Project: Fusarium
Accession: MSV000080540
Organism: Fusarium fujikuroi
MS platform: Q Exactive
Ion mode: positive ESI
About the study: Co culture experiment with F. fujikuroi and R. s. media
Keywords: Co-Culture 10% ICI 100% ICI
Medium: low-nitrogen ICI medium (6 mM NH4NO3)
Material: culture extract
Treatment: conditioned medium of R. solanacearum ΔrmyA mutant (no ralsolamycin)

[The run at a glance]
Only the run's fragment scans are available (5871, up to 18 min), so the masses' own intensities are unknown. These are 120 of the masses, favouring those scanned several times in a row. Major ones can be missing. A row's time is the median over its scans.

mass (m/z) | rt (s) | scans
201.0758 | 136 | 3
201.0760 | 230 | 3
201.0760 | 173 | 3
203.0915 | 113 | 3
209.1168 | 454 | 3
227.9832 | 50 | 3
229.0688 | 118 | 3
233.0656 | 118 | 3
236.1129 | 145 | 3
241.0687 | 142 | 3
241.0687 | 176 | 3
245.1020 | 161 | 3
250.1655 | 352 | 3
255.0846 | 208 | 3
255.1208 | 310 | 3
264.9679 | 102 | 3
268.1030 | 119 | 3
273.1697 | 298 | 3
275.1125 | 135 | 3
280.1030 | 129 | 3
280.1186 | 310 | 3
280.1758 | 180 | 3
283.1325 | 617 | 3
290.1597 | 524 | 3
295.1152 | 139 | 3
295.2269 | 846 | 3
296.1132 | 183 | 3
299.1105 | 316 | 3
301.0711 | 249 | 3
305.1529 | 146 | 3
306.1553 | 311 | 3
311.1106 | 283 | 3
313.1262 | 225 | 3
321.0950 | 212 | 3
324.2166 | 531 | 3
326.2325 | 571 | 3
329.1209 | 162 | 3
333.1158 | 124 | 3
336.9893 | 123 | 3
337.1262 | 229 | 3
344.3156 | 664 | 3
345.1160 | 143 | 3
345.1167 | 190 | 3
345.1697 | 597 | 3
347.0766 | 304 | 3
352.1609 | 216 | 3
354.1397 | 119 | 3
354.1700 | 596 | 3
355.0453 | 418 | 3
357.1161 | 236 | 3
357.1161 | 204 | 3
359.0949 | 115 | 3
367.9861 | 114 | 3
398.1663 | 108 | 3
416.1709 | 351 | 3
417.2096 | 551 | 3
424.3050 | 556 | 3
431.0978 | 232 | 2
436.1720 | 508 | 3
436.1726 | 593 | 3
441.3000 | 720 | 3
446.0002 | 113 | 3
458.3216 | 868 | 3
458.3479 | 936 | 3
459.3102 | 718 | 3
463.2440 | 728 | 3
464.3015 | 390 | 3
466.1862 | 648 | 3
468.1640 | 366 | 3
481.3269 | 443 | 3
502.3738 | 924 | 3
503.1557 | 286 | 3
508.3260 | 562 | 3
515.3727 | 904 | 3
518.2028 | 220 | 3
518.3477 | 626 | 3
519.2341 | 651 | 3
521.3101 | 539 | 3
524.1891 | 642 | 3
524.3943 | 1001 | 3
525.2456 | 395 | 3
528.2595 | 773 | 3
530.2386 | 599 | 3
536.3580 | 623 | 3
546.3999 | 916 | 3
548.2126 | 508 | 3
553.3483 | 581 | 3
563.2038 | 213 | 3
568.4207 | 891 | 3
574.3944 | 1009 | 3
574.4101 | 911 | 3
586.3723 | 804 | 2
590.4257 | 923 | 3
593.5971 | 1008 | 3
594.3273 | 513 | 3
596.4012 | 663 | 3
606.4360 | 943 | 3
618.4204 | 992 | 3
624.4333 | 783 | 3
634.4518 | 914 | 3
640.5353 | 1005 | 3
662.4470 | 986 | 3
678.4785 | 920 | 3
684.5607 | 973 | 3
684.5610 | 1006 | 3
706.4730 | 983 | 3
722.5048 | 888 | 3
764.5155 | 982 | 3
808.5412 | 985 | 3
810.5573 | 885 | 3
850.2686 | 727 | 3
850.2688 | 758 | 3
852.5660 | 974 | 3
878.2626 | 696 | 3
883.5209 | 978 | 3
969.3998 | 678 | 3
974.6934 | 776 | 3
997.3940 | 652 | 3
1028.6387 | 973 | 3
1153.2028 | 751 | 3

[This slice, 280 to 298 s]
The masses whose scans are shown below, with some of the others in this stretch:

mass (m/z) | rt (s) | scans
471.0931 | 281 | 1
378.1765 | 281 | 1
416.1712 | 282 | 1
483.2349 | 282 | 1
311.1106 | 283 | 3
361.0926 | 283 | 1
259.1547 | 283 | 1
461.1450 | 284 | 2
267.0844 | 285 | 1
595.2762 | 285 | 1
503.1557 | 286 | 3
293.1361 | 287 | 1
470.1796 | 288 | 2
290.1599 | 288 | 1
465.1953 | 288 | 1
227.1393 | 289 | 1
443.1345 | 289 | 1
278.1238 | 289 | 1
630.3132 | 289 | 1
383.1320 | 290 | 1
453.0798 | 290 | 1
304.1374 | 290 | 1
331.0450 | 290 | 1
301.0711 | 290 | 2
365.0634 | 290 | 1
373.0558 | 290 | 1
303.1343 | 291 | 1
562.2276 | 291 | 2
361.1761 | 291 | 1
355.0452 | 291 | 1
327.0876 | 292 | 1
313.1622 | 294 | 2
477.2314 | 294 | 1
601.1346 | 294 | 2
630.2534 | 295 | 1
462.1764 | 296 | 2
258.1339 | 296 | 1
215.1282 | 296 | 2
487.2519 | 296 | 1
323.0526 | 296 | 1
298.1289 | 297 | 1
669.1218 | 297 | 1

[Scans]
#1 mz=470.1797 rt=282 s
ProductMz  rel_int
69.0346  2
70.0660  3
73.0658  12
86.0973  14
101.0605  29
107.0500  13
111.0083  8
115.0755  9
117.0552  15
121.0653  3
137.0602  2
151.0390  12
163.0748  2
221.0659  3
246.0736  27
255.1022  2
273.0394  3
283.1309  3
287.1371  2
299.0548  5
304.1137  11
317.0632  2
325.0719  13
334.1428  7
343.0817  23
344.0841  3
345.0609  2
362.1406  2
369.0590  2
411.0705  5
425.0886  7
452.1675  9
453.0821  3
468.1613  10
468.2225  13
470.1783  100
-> Ion C23H29NNaO8+, likely [M+Na]+ of C23H29NO8; structure open. Another ion of the same compound would help confirm this.
Peak formulas, by exact mass: 470.1783 precursor; 369.0590 C17H14NaO8+; 362.1406 C22H20NO4+; 334.1428 C19H21NNaO3+; 317.0632 C14H14NaO7+; 283.1309 C16H20NaO3+; 273.0394 C14H9O6+; 255.1022 C16H15O3+; 246.0736 C11H13NNaO4+; 221.0659 C8H13O7+; 151.0390 C8H7O3+; 137.0602 C8H9O2+; 121.0653 C8H9O+; 117.0552 C5H9O3+; 115.0755 C6H11O2+; 111.0083 C5H3O3+; 107.0500 C7H7O+; 101.0605 C5H9O2+; 86.0973 C5H12N+; 73.0658 C4H9O+; 70.0660 C4H8N+; 69.0346 C4H5O+

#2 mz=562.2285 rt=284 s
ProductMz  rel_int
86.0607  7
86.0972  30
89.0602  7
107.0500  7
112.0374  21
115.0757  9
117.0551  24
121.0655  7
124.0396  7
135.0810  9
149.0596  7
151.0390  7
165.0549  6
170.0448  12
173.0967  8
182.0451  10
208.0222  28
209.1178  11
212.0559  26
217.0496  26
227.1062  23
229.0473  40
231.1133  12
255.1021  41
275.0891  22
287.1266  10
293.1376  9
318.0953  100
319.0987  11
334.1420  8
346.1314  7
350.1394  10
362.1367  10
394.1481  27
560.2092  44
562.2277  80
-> Low-mass fragments fit 135.0810 C9H11O+, 124.0396 C6H6NO2+, 121.0655 C8H9O+, 117.0551 C5H9O3+, 115.0757 C6H11O2+, 107.0500 C7H7O+, 89.0602 C4H9O2+, 86.0972 C5H12N+, 86.0607 C4H8NO+. Commonly read as 86.0972 (leucine or isoleucine immonium), though other structures fit. No confident formula. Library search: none.

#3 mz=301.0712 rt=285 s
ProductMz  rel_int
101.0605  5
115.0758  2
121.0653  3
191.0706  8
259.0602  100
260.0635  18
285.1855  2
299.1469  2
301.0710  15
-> Tentative composition C16H13O6+.
Peak formulas, by exact mass: 301.0710 precursor; 259.0602 C14H11O5+ (loss of C2H2O)

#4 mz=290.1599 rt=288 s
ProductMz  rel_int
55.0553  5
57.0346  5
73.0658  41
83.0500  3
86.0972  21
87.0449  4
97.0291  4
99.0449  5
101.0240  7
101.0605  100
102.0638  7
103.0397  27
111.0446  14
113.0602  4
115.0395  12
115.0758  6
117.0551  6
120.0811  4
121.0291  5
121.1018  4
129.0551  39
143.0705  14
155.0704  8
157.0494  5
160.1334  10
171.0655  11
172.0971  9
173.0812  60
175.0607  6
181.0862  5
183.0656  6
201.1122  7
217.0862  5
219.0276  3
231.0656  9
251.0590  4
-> Tentative composition C13H24NO6+.
Peak formulas, by exact mass: 201.1122 C10H17O4+ (loss of C3H7NO2); 181.0862 C10H13O3+; 175.0607 C7H11O5+; 173.0812 C8H13O4+; 172.0971 C8H14NO3+; 171.0655 C8H11O4+; 160.1334 C8H18NO2+; 157.0494 C7H9O4+; 155.0704 C8H11O3+; 143.0705 C7H11O3+; 129.0551 C6H9O3+; 121.0291 C7H5O2+; 117.0551 C5H9O3+; 115.0758 C6H11O2+; 115.0395 C5H7O3+; 111.0446 C6H7O2+; 103.0397 C4H7O3+; 101.0605 C5H9O2+; 101.0240 C4H5O3+; 99.0449 C5H7O2+; 97.0291 C5H5O2+; 87.0449 C4H7O2+; 73.0658 C4H9O+; 57.0346 C3H5O+; 55.0553 C4H7+

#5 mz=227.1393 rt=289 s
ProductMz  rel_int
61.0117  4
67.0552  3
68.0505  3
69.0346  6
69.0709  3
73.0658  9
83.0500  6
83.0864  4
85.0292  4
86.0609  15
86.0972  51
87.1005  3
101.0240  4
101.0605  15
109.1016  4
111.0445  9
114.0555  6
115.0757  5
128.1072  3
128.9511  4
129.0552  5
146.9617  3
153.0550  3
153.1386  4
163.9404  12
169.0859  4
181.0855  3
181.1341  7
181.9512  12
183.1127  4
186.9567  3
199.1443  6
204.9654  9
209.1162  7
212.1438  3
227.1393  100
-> Ion C11H19N2O3+, likely [M+H]+ of C11H18N2O3; structure open. Likely class: Carboxylic acids and derivatives.
Peak formulas, by exact mass: 227.1393 precursor; 199.1443 C10H19N2O2+ (loss of CO); 183.1127 C9H15N2O2+ (loss of C2H4O); 181.1341 C10H17N2O+ (loss of CH2O2); 169.0859 C9H13O3+ (loss of C2H6N2); 153.1386 C9H17N2+ (loss of C2H2O3); 153.0550 C8H9O3+ (loss of C3H10N2); 129.0552 C6H9O3+ (loss of C5H10N2); 128.1072 C7H14NO+ (loss of C4H5NO2); 115.0757 C6H11O2+; 114.0555 C5H8NO2+; 111.0445 C6H7O2+; 109.1016 C8H13+; 101.0605 C5H9O2+; 101.0240 C4H5O3+; 86.0972 C5H12N+; 86.0609 C4H8NO+; 85.0292 C4H5O2+; 83.0864 C6H11+; 83.0500 C5H7O+; 73.0658 C4H9O+; 69.0709 C5H9+; 69.0346 C4H5O+; 68.0505 C4H6N+; 67.0552 C5H7+

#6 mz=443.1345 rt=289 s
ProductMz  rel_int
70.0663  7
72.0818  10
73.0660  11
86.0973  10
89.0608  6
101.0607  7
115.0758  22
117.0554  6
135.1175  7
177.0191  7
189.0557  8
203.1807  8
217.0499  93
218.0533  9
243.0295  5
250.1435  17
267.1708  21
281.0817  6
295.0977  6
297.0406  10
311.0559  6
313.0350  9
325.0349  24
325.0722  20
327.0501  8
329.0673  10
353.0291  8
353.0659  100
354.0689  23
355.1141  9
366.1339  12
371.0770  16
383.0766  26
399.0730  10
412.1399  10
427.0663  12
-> Low-mass fragments fit 135.1175 C10H15+, 117.0554 C5H9O3+, 115.0758 C6H11O2+, 101.0607 C5H9O2+, 86.0973 C5H12N+. No confident formula. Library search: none.

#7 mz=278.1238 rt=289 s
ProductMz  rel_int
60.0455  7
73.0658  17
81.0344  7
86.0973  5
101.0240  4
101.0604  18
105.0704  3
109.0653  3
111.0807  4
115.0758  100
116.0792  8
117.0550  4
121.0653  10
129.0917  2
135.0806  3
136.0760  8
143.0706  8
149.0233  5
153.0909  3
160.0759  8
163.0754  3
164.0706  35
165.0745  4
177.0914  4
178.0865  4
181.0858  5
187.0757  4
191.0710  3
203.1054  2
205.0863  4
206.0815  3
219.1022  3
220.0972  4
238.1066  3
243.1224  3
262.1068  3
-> Tentative formulas, best first: C11H20NO7+ 0.66. If right, neutral C11H19NO7, [M+H]+. If C11H20NO7+: assigned product ions: 181.0858 C10H13O3+, 178.0865 C10H12NO2+, 164.0706 C9H10NO2+, 160.0759 C10H10NO+, 149.0233 C8H5O3+, 143.0706 C7H11O3+, 136.0760 C8H10NO+, 121.0653 C8H9O+, 117.0550 C5H9O3+, 115.0758 C6H11O2+, 101.0604 C5H9O2+, 86.0973 C5H12N+, 81.0344 C5H5O+, 73.0658 C4H9O+, 60.0455 C2H6NO+. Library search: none.

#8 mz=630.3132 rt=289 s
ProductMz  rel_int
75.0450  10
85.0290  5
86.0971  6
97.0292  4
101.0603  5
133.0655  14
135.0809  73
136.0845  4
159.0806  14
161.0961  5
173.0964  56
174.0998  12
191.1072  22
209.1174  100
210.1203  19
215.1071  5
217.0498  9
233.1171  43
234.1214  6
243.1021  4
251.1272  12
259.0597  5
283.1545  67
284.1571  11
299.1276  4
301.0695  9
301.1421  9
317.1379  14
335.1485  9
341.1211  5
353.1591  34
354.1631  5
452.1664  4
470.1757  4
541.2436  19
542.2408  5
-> Low-mass fragments fit 135.0809 C9H11O+, 101.0603 C5H9O2+, 86.0971 C5H12N+, 75.0450 C3H7O2+. No confident formula. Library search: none.

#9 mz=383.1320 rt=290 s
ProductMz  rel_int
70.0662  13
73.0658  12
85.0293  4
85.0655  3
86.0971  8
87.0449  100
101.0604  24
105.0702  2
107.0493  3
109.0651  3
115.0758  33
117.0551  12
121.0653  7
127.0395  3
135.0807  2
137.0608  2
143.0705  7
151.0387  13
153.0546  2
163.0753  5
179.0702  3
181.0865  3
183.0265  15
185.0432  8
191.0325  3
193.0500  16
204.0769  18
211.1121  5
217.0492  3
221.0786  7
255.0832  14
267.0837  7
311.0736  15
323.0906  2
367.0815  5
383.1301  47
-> Low-mass fragments fit 121.0653 C8H9O+, 117.0551 C5H9O3+, 115.0758 C6H11O2+, 101.0604 C5H9O2+, 87.0449 C4H7O2+, 86.0971 C5H12N+, 73.0658 C4H9O+. No confident formula. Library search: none.

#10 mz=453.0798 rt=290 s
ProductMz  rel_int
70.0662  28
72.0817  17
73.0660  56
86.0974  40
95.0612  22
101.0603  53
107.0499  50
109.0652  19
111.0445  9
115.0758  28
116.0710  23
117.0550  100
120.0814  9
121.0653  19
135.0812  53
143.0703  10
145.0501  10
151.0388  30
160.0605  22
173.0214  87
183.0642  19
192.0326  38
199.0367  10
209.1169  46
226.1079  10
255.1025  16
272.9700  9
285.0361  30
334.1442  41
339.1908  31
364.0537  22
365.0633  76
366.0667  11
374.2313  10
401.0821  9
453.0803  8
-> Low-mass fragments fit 135.0812 C9H11O+, 121.0653 C8H9O+, 120.0814 C8H10N+, 117.0550 C5H9O3+, 116.0710 C5H10NO2+, 115.0758 C6H11O2+, 111.0445 C6H7O2+, 109.0652 C7H9O+, 107.0499 C7H7O+, 101.0603 C5H9O2+, 95.0612 C5H7N2+, 86.0974 C5H12N+, 72.0817 C4H10N+. Commonly read as 86.0974 (leucine or isoleucine immonium), though other structures fit. No confident formula. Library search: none.

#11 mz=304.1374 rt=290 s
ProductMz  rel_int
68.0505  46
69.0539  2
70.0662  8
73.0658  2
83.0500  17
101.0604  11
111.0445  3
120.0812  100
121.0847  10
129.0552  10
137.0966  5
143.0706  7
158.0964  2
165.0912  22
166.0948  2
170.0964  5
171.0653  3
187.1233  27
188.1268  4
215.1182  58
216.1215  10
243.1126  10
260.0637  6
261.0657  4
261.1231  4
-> Ion C16H19N2O4+, likely [M+H]+ of C16H18N2O4; structure open. Likely class: Carboxylic acids and derivatives. What was isolated is the M+1 isotope of that ion.

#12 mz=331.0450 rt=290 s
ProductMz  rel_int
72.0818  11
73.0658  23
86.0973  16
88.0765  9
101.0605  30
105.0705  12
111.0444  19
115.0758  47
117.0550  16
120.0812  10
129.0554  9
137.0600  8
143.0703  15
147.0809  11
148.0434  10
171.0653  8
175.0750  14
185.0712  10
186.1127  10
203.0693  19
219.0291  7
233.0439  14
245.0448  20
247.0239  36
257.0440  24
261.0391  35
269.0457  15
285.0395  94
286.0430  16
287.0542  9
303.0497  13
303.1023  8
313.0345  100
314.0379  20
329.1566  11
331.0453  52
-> Neutral losses: CH2O2 to 285.0395, C3H2O3 to 245.0448. Low-mass fragments fit 129.0554 C6H9O3+, 120.0812 C8H10N+, 117.0550 C5H9O3+, 115.0758 C6H11O2+, 111.0444 C6H7O2+, 105.0705 C8H9+, 101.0605 C5H9O2+, 88.0765 C4H10NO+, 86.0973 C5H12N+, 72.0818 C4H10N+. Commonly read as 86.0973 (leucine or isoleucine immonium), though other structures fit. No confident formula. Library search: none.

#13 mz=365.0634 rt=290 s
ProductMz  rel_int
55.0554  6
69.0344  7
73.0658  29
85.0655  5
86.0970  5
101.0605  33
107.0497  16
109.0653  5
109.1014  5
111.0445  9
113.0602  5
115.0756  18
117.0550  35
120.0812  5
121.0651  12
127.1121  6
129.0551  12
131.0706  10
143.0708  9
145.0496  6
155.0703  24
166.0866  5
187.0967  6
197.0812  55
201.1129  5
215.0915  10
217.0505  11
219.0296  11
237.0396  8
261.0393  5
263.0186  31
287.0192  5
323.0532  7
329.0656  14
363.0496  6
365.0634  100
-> Neutral losses: C2H2O to 323.0532. Tentative formulas, best first: C13H18O10P+ 0.71; C14H18ClO9+ 0.13; C18H14NaO7+ 0.10. If right, neutral C13H17O10P, [M+H]+. If C13H18O10P+: fragments: 323.0532 C11H16O9P+, 263.0186 C12H7O7+, 261.0393 C13H9O6+, 237.0396 C11H9O6+, 219.0296 C11H7O5+, 217.0505 C12H9O4+, 215.0915 C10H15O5+, 201.1129 C10H17O4+, 197.0812 C10H13O4+, 187.0967 C9H15O4+, 155.0703 C8H11O3+, 145.0496 C6H9O4+, 143.0708 C7H11O3+, 131.0706 C6H11O3+, 129.0551 C6H9O3+, 127.1121 C8H15O+, 121.0651 C8H9O+, 117.0550 C5H9O3+, 115.0756 C6H11O2+, 113.0602 C6H9O2+, 111.0445 C6H7O2+, 109.1014 C8H13+, 109.0653 C7H9O+, 107.0497 C7H7O+, 101.0605 C5H9O2+, 85.0655 C5H9O+, 73.0658 C4H9O+, 69.0344 C4H5O+, 55.0554 C4H7+. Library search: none.

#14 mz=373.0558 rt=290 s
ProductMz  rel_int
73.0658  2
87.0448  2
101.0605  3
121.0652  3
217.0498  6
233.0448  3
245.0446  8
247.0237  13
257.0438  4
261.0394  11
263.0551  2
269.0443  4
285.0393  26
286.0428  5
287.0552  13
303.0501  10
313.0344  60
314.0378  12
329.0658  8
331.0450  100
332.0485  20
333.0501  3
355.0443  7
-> Tentative composition C18H13O9+.
Peak formulas, by exact mass: 331.0450 C16H11O8+ (loss of C2H2O); 329.0658 C17H13O7+ (loss of CO2); 313.0344 C16H9O7+ (loss of C2H4O2); 303.0501 C15H11O7+ (loss of C3H2O2); 287.0552 C15H11O6+ (loss of C3H2O3); 285.0393 C15H9O6+ (loss of C3H4O3); 269.0443 C15H9O5+; 261.0394 C13H9O6+; 247.0237 C12H7O6+; 245.0446 C13H9O5+; 217.0498 C12H9O4+

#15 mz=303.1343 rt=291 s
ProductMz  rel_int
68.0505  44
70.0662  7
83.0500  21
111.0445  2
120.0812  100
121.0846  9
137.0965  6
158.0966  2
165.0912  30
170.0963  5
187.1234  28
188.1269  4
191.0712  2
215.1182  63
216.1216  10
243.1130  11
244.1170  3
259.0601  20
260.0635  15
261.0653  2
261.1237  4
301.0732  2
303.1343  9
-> Ion C16H19N2O4+, likely [M+H]+ of C16H18N2O4; structure open. Likely class: Carboxylic acids and derivatives.
Peak formulas, by exact mass: 261.1237 C14H17N2O3+ (loss of C2H2O); 243.1130 C14H15N2O2+ (loss of C2H4O2); 215.1182 C13H15N2O+ (loss of C3H4O3); 187.1234 C12H15N2+; 170.0963 C12H12N+; 165.0912 C10H13O2+; 137.0965 C9H13O+; 120.0812 C8H10N+; 83.0500 C5H7O+; 70.0662 C4H8N+; 68.0505 C4H6N+

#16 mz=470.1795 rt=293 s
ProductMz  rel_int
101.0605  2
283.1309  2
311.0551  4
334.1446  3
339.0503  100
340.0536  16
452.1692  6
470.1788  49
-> Tentative composition C23H29NNaO8+. Another ion of the same compound would help confirm this.
Peak formulas, by exact mass: 470.1788 precursor; 452.1692 C23H27NNaO7+ (loss of H2O); 339.0503 C16H12NaO7+

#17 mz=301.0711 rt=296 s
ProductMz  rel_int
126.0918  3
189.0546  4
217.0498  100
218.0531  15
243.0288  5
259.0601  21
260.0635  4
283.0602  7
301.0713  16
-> Tentative composition C16H13O6+.
Peak formulas, by exact mass: 301.0713 precursor; 283.0602 C16H11O5+ (loss of H2O); 259.0601 C14H11O5+ (loss of C2H2O); 243.0288 C13H7O5+ (loss of C3H6O); 217.0498 C12H9O4+ (loss of C4H4O2)

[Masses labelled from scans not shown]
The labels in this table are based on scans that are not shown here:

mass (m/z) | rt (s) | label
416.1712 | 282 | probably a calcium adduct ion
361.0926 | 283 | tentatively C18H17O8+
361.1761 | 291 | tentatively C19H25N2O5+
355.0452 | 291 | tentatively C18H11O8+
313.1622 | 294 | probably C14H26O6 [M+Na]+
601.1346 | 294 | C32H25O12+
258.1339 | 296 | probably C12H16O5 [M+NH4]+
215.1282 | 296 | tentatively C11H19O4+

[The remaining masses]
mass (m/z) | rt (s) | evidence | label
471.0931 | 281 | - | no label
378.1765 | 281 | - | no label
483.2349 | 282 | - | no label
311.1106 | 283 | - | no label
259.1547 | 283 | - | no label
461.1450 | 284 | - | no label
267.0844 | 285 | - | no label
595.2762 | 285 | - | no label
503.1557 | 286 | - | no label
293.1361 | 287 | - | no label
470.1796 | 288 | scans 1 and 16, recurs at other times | probably C23H29NO8 [M+Na]+ (perhaps background, or a peak's tail)
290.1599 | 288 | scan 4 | tentatively C13H24NO6+
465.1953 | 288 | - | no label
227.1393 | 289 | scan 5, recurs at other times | probably C11H18N2O3 [M+H]+ (perhaps background, or a peak's tail)
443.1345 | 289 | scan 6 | no label
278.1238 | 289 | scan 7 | no label
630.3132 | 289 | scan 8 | no label
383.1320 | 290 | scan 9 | no label
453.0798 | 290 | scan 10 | no label
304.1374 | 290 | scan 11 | perhaps an isotope peak of C16H19N2O4+
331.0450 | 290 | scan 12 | no label
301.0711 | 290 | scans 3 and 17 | tentatively C16H13O6+
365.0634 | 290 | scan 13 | no label
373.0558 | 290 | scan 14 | tentatively C18H13O9+
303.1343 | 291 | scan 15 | probably C16H18N2O4 [M+H]+
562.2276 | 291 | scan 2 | no label
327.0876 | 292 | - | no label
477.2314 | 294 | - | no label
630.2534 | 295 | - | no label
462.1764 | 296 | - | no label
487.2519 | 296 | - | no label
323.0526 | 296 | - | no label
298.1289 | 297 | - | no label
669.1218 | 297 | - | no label